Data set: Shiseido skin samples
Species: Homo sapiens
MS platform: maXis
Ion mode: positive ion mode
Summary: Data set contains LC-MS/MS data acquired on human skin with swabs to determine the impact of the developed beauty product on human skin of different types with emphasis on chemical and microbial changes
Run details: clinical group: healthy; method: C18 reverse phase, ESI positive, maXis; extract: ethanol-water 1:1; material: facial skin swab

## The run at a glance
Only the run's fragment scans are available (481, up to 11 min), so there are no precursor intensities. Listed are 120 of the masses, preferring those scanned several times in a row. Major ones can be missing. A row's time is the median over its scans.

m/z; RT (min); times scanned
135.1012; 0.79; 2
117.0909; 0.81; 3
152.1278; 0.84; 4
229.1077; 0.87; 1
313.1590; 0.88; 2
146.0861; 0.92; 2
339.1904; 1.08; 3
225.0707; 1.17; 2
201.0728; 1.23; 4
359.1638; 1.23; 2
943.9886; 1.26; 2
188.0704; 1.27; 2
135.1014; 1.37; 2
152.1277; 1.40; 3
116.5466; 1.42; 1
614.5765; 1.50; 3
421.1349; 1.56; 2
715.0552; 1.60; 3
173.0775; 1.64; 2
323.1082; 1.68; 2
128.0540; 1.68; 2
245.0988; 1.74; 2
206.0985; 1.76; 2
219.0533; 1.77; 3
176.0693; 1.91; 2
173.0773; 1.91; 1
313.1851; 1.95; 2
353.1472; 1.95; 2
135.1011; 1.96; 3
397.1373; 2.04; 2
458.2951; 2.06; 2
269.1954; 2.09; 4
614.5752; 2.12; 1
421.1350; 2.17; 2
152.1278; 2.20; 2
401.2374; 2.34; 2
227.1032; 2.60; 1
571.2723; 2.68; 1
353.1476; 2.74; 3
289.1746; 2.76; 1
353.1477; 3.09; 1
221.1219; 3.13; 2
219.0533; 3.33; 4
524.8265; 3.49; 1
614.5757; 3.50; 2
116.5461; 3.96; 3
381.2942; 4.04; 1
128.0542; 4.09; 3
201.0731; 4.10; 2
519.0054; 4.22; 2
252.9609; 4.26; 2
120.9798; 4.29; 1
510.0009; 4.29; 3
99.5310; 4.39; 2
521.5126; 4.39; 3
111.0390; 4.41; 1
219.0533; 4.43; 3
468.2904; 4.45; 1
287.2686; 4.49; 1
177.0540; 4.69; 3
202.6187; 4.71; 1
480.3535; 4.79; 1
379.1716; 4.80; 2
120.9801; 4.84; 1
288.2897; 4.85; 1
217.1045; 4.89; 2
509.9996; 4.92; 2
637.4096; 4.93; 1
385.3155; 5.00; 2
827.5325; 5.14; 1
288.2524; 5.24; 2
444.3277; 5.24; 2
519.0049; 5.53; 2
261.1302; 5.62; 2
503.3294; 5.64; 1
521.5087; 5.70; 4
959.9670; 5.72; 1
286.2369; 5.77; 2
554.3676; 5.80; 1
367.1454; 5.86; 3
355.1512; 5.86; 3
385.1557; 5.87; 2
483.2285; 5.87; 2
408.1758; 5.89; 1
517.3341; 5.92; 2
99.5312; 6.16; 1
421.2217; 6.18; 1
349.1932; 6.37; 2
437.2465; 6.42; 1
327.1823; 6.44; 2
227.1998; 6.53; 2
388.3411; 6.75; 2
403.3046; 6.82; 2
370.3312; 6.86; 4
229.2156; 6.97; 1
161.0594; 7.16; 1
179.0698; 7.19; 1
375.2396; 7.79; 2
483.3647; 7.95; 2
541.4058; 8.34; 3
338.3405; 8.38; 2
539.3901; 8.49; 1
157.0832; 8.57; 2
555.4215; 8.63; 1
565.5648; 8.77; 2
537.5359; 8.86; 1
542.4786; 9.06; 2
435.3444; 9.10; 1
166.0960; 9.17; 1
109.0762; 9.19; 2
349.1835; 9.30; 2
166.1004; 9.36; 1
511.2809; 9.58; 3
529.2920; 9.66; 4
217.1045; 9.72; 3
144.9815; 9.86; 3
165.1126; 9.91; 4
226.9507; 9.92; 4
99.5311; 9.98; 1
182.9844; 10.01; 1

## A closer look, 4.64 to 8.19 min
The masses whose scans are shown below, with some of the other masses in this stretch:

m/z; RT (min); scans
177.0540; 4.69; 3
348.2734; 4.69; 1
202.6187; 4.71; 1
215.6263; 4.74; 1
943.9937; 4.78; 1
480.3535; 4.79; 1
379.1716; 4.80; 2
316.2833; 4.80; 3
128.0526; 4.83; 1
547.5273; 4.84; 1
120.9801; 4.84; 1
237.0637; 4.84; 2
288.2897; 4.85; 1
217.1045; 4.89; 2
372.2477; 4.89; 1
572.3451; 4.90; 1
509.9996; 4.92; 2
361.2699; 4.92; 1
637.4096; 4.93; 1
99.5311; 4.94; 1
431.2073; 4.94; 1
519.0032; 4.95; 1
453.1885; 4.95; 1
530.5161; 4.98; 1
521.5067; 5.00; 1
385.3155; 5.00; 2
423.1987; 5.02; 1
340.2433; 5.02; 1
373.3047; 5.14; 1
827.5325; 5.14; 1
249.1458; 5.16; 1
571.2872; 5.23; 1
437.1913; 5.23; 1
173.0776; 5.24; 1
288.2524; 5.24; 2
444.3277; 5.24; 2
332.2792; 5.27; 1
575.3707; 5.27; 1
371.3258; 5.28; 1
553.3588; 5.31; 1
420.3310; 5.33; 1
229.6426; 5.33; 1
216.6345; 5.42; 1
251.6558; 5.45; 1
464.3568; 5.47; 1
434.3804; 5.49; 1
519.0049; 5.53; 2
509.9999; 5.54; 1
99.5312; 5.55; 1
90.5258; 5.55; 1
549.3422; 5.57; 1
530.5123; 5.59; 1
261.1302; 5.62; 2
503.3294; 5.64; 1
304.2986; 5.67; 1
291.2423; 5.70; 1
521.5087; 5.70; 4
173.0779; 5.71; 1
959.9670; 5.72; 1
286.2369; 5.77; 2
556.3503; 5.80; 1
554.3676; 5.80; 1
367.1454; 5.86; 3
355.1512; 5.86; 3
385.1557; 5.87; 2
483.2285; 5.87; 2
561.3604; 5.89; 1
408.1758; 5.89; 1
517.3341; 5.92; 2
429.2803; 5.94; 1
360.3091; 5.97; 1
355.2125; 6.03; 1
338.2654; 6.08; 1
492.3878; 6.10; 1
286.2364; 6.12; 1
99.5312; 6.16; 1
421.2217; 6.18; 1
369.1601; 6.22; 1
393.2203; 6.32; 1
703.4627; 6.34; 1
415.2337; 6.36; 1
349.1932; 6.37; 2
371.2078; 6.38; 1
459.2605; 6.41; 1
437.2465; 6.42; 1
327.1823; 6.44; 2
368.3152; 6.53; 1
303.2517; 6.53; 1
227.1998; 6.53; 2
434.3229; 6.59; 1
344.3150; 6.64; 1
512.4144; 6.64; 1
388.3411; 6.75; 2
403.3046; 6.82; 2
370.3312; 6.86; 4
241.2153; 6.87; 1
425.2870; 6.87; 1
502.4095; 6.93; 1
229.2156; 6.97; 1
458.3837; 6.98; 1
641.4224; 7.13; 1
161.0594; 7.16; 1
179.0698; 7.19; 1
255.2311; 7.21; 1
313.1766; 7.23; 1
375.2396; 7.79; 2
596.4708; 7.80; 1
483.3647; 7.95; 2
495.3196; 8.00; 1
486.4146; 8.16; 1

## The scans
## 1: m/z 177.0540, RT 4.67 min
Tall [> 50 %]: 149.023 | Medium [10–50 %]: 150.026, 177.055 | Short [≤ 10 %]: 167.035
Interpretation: Tentative composition C10H9O3+. Possibly formed in the source.
Assigned peaks:
177.055 C10H9O3+ precursor
149.023 C8H5O3+ (C2H4 lost)

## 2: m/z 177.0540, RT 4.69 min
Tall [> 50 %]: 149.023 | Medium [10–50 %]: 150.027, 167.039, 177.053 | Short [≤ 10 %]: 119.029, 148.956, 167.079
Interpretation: The ion is C10H9O3+. A better scan would help confirm this.
Ranked candidates for C10H10O4 [M+H-H2O]+:
32% Monoethyl phthalate, CCOC(=O)c1ccccc1C(=O)O
68% something else
Assigned peaks:
149.023 C8H5O3+ (C2H4 lost)

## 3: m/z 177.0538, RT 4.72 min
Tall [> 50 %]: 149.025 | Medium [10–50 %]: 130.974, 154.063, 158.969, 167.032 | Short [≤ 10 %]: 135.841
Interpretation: The ion is C10H9O3+. A better scan would help confirm this.

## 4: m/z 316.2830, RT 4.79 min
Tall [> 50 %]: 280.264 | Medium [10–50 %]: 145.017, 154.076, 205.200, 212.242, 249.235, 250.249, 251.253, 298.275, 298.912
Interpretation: Tentative composition C18H38NO3+.

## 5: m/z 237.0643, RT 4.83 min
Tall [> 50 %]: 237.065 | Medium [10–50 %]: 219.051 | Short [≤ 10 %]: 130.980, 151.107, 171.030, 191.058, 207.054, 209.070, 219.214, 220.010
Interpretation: Reads as metal adduct ion. A better scan would help confirm this.

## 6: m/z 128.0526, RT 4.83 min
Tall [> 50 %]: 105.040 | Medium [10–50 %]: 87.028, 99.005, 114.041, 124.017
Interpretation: Tentative composition C6H10NS+. Much of the strong signal is not assigned to this ion.

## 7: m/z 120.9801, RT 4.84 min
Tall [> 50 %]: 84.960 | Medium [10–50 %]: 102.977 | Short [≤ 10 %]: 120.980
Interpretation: Reads as inorganic or metal-containing ion. A better scan would help confirm this.

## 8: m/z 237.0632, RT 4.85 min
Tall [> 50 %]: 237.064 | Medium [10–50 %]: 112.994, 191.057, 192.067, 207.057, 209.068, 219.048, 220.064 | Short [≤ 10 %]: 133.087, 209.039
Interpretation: Reads as metal adduct ion. A better scan would help confirm this.

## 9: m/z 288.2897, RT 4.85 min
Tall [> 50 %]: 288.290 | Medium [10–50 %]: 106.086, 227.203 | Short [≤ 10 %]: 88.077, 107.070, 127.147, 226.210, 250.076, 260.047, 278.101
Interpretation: Tentative composition C17H38NO2+.

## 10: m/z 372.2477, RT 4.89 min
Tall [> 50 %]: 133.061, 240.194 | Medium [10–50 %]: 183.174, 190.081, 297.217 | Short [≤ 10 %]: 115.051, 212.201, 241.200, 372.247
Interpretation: Likely CCCCCCCCCCCC(=O)NCC(=O)NCC(=O)NCC(=O)O or a close isomer (C18H33N3O5, [M+H]+).
Assigned peaks:
297.217 C16H29N2O3+ (C2H5NO2 lost)
240.194 C14H26NO2+ (C4H8N2O3 lost)
212.201 C13H26NO+ (C5H8N2O4 lost)
190.081 C6H12N3O4+ (C12H22O lost)
183.174 C12H23O+ (C6H11N3O4 lost)
133.061 C4H9N2O3+
115.051 C4H7N2O2+

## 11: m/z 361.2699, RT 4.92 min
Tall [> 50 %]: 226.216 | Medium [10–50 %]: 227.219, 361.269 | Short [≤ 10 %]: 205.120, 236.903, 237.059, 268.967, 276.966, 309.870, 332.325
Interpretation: Tentative composition C18H37N2O5+. A better scan would help confirm this.
Ranked candidates for C18H36N2O5 [M+H]+:
28% CCCCCCCCCCCC(=O)NCCN(CC(=O)O)C(O)CO
72% something else
Assigned peaks:
361.269 C18H37N2O5+ precursor
226.216 C14H28NO+ (C4H9NO4 lost)
205.120 C8H17N2O4+ (C10H20O lost)

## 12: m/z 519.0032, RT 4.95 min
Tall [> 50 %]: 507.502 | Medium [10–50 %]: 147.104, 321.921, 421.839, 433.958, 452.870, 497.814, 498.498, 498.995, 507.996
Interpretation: Mass differences fit HF to 498.995. Formula: undetermined. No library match.

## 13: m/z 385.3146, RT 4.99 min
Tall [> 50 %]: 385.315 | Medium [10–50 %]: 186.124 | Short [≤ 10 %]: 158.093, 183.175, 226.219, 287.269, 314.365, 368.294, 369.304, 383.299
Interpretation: Tentatively Ethyl lauroyl arginate, CCCCCCCCCCCC(=O)NC(CCCN=C(N)N)C(=O)OCC or a related isomer (C20H40N4O3, [M+H]+). A better scan would help confirm this.
Assigned peaks:
385.315 C20H41N4O3+ precursor
368.294 C20H38N3O3+ (NH3 lost)
287.269 C16H35N2O2+ (C4H6N2O lost)
226.219 C14H28NO+ (C6H13N3O2 lost)
186.124 C8H16N3O2+ (C12H25NO lost)
183.175 C12H23O+
158.093 C6H12N3O2+

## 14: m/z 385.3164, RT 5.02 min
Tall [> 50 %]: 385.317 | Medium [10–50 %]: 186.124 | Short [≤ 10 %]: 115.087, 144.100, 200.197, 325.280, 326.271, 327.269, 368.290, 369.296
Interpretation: Likely Ethyl lauroyl arginate, CCCCCCCCCCCC(=O)NC(CCCN=C(N)N)C(=O)OCC or a close isomer (C20H40N4O3, [M+H]+). Likely class: Carboxylic acids and derivatives. A better scan would help confirm this.
Assigned peaks:
385.317 C20H41N4O3+ precursor
368.290 C20H38N3O3+ (NH3 lost)
326.271 C19H36NO3+ (CH5N3 lost)
186.124 C8H16N3O2+ (C12H25NO lost)
115.087 C5H11N2O+

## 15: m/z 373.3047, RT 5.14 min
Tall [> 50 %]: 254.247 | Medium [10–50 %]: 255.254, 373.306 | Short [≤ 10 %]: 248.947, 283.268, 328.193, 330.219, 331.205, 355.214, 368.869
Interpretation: Tentatively CCCCCCCCCCCCCC(=O)NCCN(CCO)CC(=O)O or a related isomer (C20H40N2O4, [M+H]+). Likely class: Carboxylic acids and derivatives. A better scan would help confirm this.
Assigned peaks:
373.306 C20H41N2O4+ precursor
254.247 C16H32NO+ (C4H9NO3 lost)

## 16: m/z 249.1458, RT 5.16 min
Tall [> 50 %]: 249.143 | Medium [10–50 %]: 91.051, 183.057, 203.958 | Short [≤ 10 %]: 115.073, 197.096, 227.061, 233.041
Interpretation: Tentative composition C13H22NaO3+. Another ion of the same compound would help confirm this.

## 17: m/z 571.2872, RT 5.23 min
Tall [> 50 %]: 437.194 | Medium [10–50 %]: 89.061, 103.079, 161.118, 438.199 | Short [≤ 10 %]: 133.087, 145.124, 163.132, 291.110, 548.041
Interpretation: Fragments with one fitting formula: 163.132 C8H19O3+, 89.061 C4H9O2+. Formula: undetermined. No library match.

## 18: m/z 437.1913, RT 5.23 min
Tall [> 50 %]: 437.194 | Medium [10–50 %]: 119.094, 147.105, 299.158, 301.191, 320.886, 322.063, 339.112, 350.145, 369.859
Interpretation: Tentative composition C24H30NaO6+. Another ion of the same compound would help confirm this.

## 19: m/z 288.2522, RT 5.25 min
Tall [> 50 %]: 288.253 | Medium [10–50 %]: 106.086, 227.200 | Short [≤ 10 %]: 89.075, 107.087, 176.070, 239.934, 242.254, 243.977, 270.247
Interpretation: Tentatively Lauryl diethanolamide, CCCCCCCCCCCC(=O)N(CCO)CCO or a related isomer (C16H33NO3, [M+H]+). Likely class: Fatty Acyls. A better scan would help confirm this.
Ranked candidates for C16H33NO3 [M+H]+:
31% Lauryl diethanolamide, CCCCCCCCCCCC(=O)N(CCO)CCO
69% something else
Assigned peaks:
288.253 C16H34NO3+ precursor
227.200 C14H27O2+ (C2H7NO lost)
106.086 C4H12NO2+ (C12H22O lost)

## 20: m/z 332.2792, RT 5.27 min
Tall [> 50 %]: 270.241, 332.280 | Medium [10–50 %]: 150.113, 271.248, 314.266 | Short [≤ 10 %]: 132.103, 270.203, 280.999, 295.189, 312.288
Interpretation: Tentatively N-[2-[2-(2-hydroxyethoxy)ethoxy]ethyl]dodecanamide, CCCCCCCCCCCC(=O)NCCOCCOCCO or a related isomer (C18H37NO4, [M+H]+). A better scan would help confirm this.
Assigned peaks:
332.280 C18H38NO4+ precursor
314.266 C18H36NO3+ (H2O lost)
270.241 C16H32NO2+ (C2H6O2 lost)
150.113 C6H16NO3+ (C12H22O lost)
132.103 C6H14NO2+

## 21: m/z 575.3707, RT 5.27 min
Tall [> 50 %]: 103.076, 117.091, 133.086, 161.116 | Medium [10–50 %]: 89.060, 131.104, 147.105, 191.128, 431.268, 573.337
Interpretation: Fragments with one fitting formula: 89.060 C4H9O2+. Commonly read as 89.060 (polyethylene glycol unit), though other structures fit. Formula: undetermined. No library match.

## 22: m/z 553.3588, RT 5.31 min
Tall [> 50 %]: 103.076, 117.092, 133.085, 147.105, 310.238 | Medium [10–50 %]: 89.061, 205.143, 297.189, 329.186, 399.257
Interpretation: Fragments with one fitting formula: 89.061 C4H9O2+. Commonly read as 89.061 (polyethylene glycol unit), though other structures fit. Formula: undetermined. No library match.

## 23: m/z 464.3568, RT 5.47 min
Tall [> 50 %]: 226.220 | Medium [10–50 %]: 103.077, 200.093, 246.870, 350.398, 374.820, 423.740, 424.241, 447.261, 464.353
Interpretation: Tentative composition C24H50NO7+. A better scan would help confirm this. Much of the strong signal is not assigned to this ion.

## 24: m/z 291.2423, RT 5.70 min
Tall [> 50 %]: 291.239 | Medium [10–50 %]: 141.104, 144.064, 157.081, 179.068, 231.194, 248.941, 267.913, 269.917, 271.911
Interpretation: Formula: undetermined. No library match.

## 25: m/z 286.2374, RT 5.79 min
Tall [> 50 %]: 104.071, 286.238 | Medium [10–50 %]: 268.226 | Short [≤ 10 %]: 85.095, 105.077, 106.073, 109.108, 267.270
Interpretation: Ion C16H32NO3+, likely [M+H]+ of C16H31NO3; structure open. A better scan would help confirm this.
Ranked candidates for C16H31NO3 [M+H]+:
13% 3-[dodecanoyl(methyl)amino]propanoic acid, CCCCCCCCCCCC(=O)N(C)CCC(=O)O
8% 3-(dodecanoylamino)-2-methylpropanoic acid, CCCCCCCCCCCC(=O)NCC(C)C(=O)O
79% something else
Assigned peaks:
286.238 C16H32NO3+ precursor
268.226 C16H30NO2+ (H2O lost)
104.071 C4H10NO2+ (C12H22O lost)

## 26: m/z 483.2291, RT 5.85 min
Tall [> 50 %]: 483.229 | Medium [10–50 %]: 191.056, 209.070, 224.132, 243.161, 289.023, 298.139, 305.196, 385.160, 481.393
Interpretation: Formula: undetermined. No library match.

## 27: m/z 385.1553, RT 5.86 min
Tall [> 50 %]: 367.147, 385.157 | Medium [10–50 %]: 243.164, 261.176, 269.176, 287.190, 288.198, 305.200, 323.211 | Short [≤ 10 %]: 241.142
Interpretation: Mass differences fit H2O to 367.147, SO3 to 305.200. Tentative formulas, best first: C16H25N4O5S+ 0.13. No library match.

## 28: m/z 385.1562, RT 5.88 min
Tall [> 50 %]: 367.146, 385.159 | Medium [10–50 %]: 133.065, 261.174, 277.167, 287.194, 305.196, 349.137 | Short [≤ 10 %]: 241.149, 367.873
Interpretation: Mass differences fit H2O to 367.146, 2 H2O to 349.137, SO3 to 305.196. Formula: undetermined. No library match.

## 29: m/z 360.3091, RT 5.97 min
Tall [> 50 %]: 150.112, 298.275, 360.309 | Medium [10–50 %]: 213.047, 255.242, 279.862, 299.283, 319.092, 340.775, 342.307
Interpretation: Tentative composition C20H42NO4+. A better scan would help confirm this.

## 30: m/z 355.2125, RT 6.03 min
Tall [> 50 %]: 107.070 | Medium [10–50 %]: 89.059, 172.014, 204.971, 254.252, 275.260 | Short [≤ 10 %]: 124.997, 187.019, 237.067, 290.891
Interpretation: Tentatively 2-(2-dodecoxyethoxy)ethyl hydrogen sulfate, CCCCCCCCCCCCOCCOCCOS(=O)(=O)O or a related isomer (C16H34O6S, [M+H]+). Likely class: Organic sulfuric acids and derivatives. A better scan would help confirm this.
Assigned peaks:
275.260 C16H35O3+ (SO3 lost)
107.070 C4H11O3+
89.059 C4H9O2+

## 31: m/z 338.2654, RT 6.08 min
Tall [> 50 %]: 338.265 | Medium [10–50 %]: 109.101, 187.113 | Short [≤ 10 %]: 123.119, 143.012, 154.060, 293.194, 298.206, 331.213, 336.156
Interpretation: Tentative composition C20H36NO3+. A better scan would help confirm this.

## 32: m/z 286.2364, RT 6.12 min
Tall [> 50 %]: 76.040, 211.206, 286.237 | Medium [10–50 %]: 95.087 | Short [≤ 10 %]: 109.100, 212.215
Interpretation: Likely Gly-C14:0, CCCCCCCCCCCCCC(=O)NCC(=O)O or a close isomer (C16H31NO3, [M+H]+). Likely class: Carboxylic acids and derivatives.
Assigned peaks:
286.237 C16H32NO3+ precursor
211.206 C14H27O+ (C2H5NO2 lost)
109.100 C8H13+ (C8H19NO3 lost)
95.087 C7H11+ (C9H21NO3 lost)
76.040 C2H6NO2+

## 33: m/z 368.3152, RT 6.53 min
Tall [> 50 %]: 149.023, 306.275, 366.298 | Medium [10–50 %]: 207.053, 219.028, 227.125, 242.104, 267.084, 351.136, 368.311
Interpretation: Tentative composition C22H42NO3+. A better scan would help confirm this. Much of the strong signal is not assigned to this ion.

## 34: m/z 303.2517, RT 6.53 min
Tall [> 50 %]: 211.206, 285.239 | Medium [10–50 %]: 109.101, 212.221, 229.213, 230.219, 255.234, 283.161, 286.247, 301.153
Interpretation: Tentative composition C17H35O4+.

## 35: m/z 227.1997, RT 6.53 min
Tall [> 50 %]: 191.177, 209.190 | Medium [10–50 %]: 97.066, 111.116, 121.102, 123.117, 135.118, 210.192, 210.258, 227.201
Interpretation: Ion C14H27O2+, likely [M+H]+ of C14H26O2; structure open.
Ranked candidates for C14H26O2 [M+H]+:
36% delta-Tetradecalactone, CCCCCCCCCC1CCCC(=O)O1
7% gamma-Tetradecalactone, CCCCCCCCCCC1CCC(=O)O1
4% 8-heptyloxocan-2-one, CCCCCCCC1CCCCCC(=O)O1
53% something else
Assigned peaks:
227.201 C14H27O2+ precursor
209.190 C14H25O+ (H2O lost)
123.117 C9H15+ (C5H12O2 lost)
121.102 C9H13+
111.116 C8H15+ (C6H12O2 lost)
97.066 C6H9O+ (C8H18O lost)

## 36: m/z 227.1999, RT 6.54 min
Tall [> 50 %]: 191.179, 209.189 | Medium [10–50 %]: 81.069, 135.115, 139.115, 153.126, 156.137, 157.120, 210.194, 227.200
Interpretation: Tentatively delta-Tetradecalactone, CCCCCCCCCC1CCCC(=O)O1 or a related isomer (C14H26O2, [M+H]+).
Ranked candidates for C14H26O2 [M+H]+:
36% delta-Tetradecalactone, CCCCCCCCCC1CCCC(=O)O1
7% gamma-Tetradecalactone, CCCCCCCCCCC1CCC(=O)O1
4% 8-heptyloxocan-2-one, CCCCCCCC1CCCCCC(=O)O1
53% something else
Assigned peaks:
227.200 C14H27O2+ precursor
209.189 C14H25O+ (H2O lost)
191.179 C14H23+ (2 H2O lost)
153.126 C10H17O+ (C4H10O lost)
81.069 C6H9+ (C8H18O2 lost)

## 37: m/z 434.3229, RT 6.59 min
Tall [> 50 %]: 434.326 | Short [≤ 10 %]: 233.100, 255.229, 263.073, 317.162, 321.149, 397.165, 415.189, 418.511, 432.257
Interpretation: Tentative composition C24H45NNaO4+. Another ion of the same compound would help confirm this.

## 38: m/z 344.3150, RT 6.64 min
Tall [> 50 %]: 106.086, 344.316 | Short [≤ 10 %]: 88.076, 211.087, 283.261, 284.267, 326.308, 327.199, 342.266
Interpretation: Tentative composition C20H42NO3+. A better scan would help confirm this.
Ranked candidates for C20H41NO3 [M+H]+:
13% N-[2-(2-hydroxyethoxy)ethyl]hexadecanamide, CCCCCCCCCCCCCCCC(=O)NCCOCCO
87% something else
Assigned peaks:
344.316 C20H42NO3+ precursor
326.308 C20H40NO2+ (H2O lost)
283.261 C18H35O2+ (C2H7NO lost)
106.086 C4H12NO2+
88.076 C4H10NO+

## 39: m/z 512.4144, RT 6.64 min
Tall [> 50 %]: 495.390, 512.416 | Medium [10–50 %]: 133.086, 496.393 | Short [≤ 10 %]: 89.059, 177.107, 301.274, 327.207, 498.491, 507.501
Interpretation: Tentatively Dodecylheptaglycol, CCCCCCCCCCCCOCCOCCOCCOCCOCCOCCOCCO or a related isomer (C26H54O8, [M+NH4]+). Likely class: Organooxygen compounds.
Assigned peaks:
512.416 C26H58NO8+ precursor
495.390 C26H55O8+ (NH3 lost)
133.086 C6H13O3+
89.059 C4H9O2+

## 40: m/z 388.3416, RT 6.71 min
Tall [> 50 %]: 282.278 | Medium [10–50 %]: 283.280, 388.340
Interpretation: Tentative composition C22H46NO4+.
Ranked candidates for C22H45NO4 [M+H]+:
15% N-[2-[2-(2-hydroxyethoxy)ethoxy]ethyl]hexadecanamide, CCCCCCCCCCCCCCCC(=O)NCCOCCOCCO
85% something else
Assigned peaks:
388.340 C22H46NO4+ precursor
282.278 C18H36NO+ (C4H10O3 lost)

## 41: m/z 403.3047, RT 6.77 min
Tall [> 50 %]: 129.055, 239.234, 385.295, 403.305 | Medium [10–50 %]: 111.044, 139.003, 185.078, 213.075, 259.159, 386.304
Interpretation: Tentative composition C22H43O6+.

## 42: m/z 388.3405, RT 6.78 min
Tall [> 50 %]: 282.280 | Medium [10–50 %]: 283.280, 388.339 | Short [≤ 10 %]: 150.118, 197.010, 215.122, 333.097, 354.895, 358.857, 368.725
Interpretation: Tentative formulas, best first: C22H46NO4+ 0.11. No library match.

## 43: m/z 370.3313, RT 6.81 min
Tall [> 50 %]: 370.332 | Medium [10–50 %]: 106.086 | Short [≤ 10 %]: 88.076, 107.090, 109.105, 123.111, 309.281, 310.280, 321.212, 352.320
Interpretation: Tentatively the lipid FA 18:1 amide of diethanolamine (C22H43NO3, [M+H]+).
Assigned peaks:
370.332 C22H44NO3+ precursor
352.320 C22H42NO2+ (H2O lost)
309.281 C20H37O2+ (C2H7NO lost)
106.086 C4H12NO2+
88.076 C4H10NO+

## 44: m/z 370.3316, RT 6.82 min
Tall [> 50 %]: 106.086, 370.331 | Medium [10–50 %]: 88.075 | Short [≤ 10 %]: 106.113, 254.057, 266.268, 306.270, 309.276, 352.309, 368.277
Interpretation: The ion is C22H44NO3+. A better scan would help confirm this.
Assigned peaks:
370.331 C22H44NO3+ precursor
309.276 C20H37O2+ (C2H7NO lost)
106.086 C4H12NO2+
88.075 C4H10NO+

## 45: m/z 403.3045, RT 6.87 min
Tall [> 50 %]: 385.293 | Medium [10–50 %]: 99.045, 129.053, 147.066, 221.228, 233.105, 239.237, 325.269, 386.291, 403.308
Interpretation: Tentative composition C22H43O6+.
Assigned peaks:
403.308 C22H43O6+ precursor
385.293 C22H41O5+ (H2O lost)
239.237 C16H31O+ (C6H12O5 lost)
221.228 C16H29+ (C6H14O6 lost)
147.066 C6H11O4+
129.053 C6H9O3+
99.045 C5H7O2+

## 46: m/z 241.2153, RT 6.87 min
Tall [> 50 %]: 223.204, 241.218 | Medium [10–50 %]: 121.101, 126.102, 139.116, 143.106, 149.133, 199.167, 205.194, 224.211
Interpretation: Tentative composition C15H29O2+.
Assigned peaks:
241.218 C15H29O2+ precursor
223.204 C15H27O+ (H2O lost)
205.194 C15H25+ (2 H2O lost)
199.167 C12H23O2+ (C3H6 lost)
143.106 C8H15O2+ (C7H14 lost)
121.101 C9H13+

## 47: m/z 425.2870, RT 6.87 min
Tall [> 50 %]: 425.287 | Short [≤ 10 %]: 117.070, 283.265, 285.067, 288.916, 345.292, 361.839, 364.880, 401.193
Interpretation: Tentative composition C22H42NaO6+. Another ion of the same compound would help confirm this.

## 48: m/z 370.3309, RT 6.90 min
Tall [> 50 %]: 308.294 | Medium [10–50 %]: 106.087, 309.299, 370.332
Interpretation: Tentatively the lipid FA 18:1 amide of 2-(2-aminoethoxy)ethanol (C22H43NO3, [M+H]+).
Assigned peaks:
370.332 C22H44NO3+ precursor
308.294 C20H38NO+ (C2H6O2 lost)
106.087 C4H12NO2+

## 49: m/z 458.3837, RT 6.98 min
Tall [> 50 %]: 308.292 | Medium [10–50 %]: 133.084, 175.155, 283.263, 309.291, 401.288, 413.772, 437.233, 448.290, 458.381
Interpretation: Tentative composition C26H52NO5+.
Assigned peaks:
458.381 C26H52NO5+ precursor
308.292 C20H38NO+ (C6H14O4 lost)
283.263 C18H35O2+ (C8H17NO3 lost)

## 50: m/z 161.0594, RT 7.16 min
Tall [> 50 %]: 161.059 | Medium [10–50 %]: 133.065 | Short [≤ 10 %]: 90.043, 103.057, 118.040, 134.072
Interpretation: Ion C10H9O2+, likely [M+H-H2O]+ of C10H10O3; structure open.
Ranked candidates for C10H10O3 [M+H-H2O]+:
10% 3-Methoxycinnamic acid, COc1cccc(C=CC(=O)O)c1
90% something else
Assigned peaks:
161.059 C10H9O2+ precursor
133.065 C9H9O+ (CO lost)

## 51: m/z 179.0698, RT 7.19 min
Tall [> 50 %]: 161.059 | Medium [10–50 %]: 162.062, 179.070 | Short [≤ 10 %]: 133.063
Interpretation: Comes out with scan 50, and together they fit one molecule, C10H10O3, as [M+H-H2O]+ there and [M+H]+ here. [M+H]+ of C10H10O3; best candidate, uncertain: 4-Methoxycinnamic acid, COc1ccc(C=CC(=O)O)cc1. Likely class: Cinnamic acids and derivatives.
Ranked candidates for C10H10O3 [M+H]+:
68% 4-Methoxycinnamic acid, COc1ccc(C=CC(=O)O)cc1
32% something else
Assigned peaks:
179.070 C10H11O3+ precursor
161.059 C10H9O2+ (H2O lost)
133.063 C9H9O+ (CH2O2 lost)

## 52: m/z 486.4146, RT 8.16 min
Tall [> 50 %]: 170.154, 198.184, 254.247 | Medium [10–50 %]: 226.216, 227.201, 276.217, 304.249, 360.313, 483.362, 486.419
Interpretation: Tentative composition C28H56NO5+.
Assigned peaks:
486.419 C28H56NO5+ precursor
360.313 C20H42NO4+ (C8H14O lost)
304.249 C16H34NO4+ (C12H22O lost)
276.217 C14H30NO4+
254.247 C16H32NO+
227.201 C14H27O2+
226.216 C14H28NO+
198.184 C12H24NO+
170.154 C10H20NO+

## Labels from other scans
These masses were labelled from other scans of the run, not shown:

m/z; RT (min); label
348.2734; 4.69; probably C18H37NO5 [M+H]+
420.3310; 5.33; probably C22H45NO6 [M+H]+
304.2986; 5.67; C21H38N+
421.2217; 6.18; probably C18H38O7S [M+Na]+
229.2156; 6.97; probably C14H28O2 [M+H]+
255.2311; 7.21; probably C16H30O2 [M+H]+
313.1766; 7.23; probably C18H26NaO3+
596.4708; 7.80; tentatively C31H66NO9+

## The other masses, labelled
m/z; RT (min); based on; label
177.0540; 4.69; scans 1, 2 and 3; tentatively C10H9O3+
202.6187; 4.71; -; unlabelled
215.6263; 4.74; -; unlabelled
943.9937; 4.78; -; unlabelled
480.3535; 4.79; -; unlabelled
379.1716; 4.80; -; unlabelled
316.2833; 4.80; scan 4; tentatively C18H38NO3+
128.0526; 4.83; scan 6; tentatively C6H10NS+ (the spectrum may be mixed)
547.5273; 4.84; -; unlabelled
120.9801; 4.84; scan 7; probably an inorganic or metal-containing ion
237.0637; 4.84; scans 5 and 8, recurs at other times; probably a metal adduct ion (perhaps background, or a peak's tail)
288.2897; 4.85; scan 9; tentatively C17H38NO2+
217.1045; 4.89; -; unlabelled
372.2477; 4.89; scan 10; likely CCCCCCCCCCCC(=O)NCC(=O)NCC(=O)NCC(=O)O or an isomer, C18H33N3O5 [M+H]+
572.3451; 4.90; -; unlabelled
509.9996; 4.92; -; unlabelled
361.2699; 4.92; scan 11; tentatively C18H37N2O5+
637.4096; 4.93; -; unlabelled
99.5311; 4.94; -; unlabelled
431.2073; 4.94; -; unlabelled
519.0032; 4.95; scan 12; unlabelled
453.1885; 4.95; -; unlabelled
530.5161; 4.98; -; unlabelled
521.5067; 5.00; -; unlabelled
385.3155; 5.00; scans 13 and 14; likely Ethyl lauroyl arginate or an isomer, C20H40N4O3 [M+H]+
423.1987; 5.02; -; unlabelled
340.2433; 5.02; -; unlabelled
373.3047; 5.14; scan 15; tentatively CCCCCCCCCCCCCC(=O)NCCN(CCO)CC(=O)O or an isomer, C20H40N2O4 [M+H]+, usually a lab contaminant
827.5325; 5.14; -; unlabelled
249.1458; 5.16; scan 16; tentatively C13H22NaO3+
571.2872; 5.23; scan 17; unlabelled
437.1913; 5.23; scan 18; tentatively C24H30NaO6+
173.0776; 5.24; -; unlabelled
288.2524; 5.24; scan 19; tentatively Lauryl diethanolamide or an isomer, C16H33NO3 [M+H]+, usually a lab contaminant
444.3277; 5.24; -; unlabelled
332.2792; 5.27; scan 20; tentatively N-[2-[2-(2-hydroxyethoxy)ethoxy]ethyl]dodecanamide or an isomer, C18H37NO4 [M+H]+, usually a lab contaminant
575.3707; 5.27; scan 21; unlabelled
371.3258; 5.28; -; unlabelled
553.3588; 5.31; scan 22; unlabelled
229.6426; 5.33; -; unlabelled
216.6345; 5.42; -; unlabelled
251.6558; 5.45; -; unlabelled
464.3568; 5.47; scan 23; tentatively C24H50NO7+ (the spectrum may be mixed)
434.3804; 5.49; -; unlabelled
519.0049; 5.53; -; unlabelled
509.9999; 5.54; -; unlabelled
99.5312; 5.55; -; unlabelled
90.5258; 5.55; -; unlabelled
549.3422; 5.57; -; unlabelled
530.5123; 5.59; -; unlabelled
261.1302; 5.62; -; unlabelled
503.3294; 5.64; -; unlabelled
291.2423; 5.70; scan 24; unlabelled
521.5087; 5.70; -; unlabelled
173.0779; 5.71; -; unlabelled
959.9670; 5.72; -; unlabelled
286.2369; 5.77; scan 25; probably C16H31NO3 [M+H]+
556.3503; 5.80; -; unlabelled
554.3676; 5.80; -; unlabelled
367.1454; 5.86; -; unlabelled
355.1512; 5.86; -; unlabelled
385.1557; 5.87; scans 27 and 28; unlabelled
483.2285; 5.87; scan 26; unlabelled
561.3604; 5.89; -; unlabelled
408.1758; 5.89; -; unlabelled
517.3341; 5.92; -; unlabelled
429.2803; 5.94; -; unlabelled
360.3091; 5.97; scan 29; tentatively C20H42NO4+
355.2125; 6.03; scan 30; tentatively 2-(2-dodecoxyethoxy)ethyl hydrogen sulfate or an isomer, C16H34O6S [M+H]+, usually a lab contaminant
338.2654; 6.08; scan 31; tentatively C20H36NO3+
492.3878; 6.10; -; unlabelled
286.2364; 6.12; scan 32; likely Gly-C14:0 or an isomer, C16H31NO3 [M+H]+
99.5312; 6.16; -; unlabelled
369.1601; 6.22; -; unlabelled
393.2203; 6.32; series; likely a PEG-type polymer or detergent, one of a series 44.026 Da apart in neutral mass
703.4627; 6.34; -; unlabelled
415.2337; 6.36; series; likely a PEG-type polymer or detergent, one of a series 44.026 Da apart in neutral mass
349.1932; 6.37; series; likely a PEG-type polymer or detergent, one of a series 44.026 Da apart in neutral mass
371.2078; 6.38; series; likely a PEG-type polymer or detergent, one of a series 44.026 Da apart in neutral mass
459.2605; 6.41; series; likely a PEG-type polymer or detergent, one of a series 44.026 Da apart in neutral mass
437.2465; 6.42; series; likely a PEG-type polymer or detergent, one of a series 44.026 Da apart in neutral mass
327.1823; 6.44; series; likely a PEG-type polymer or detergent, one of a series 44.026 Da apart in neutral mass
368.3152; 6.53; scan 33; tentatively C22H42NO3+ (the spectrum may be mixed)
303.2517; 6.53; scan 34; tentatively C17H35O4+
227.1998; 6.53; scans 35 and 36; tentatively delta-Tetradecalactone or an isomer, C14H26O2 [M+H]+
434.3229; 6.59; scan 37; tentatively C24H45NNaO4+
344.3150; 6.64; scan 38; tentatively C20H42NO3+
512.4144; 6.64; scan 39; tentatively Dodecylheptaglycol or an isomer, C26H54O8 [M+NH4]+, usually a lab contaminant
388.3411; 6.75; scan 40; tentatively C22H46NO4+
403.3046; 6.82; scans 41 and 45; tentatively C22H43O6+
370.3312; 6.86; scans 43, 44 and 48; tentatively FA 18:1 amide of diethanolamine, C22H43NO3 [M+H]+, usually a lab contaminant
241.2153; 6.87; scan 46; tentatively C15H29O2+
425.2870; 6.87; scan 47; tentatively C22H42NaO6+
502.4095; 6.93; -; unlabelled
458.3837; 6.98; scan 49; tentatively C26H52NO5+
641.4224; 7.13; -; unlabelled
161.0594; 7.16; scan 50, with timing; probably [M+H-H2O]+ of the molecule that gives 179.0698 (tentatively 4-Methoxycinnamic acid)
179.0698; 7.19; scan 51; tentatively 4-Methoxycinnamic acid, C10H10O3 [M+H]+
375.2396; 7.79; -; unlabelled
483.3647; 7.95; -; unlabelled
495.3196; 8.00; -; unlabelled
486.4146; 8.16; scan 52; tentatively C28H56NO5+

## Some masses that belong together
- At 7.19 min, 2 masses probably come from one molecule, tentatively 4-Methoxycinnamic acid (C10H10O3): 179.0698 [M+H]+ and 161.0594 [M+H-H2O]+.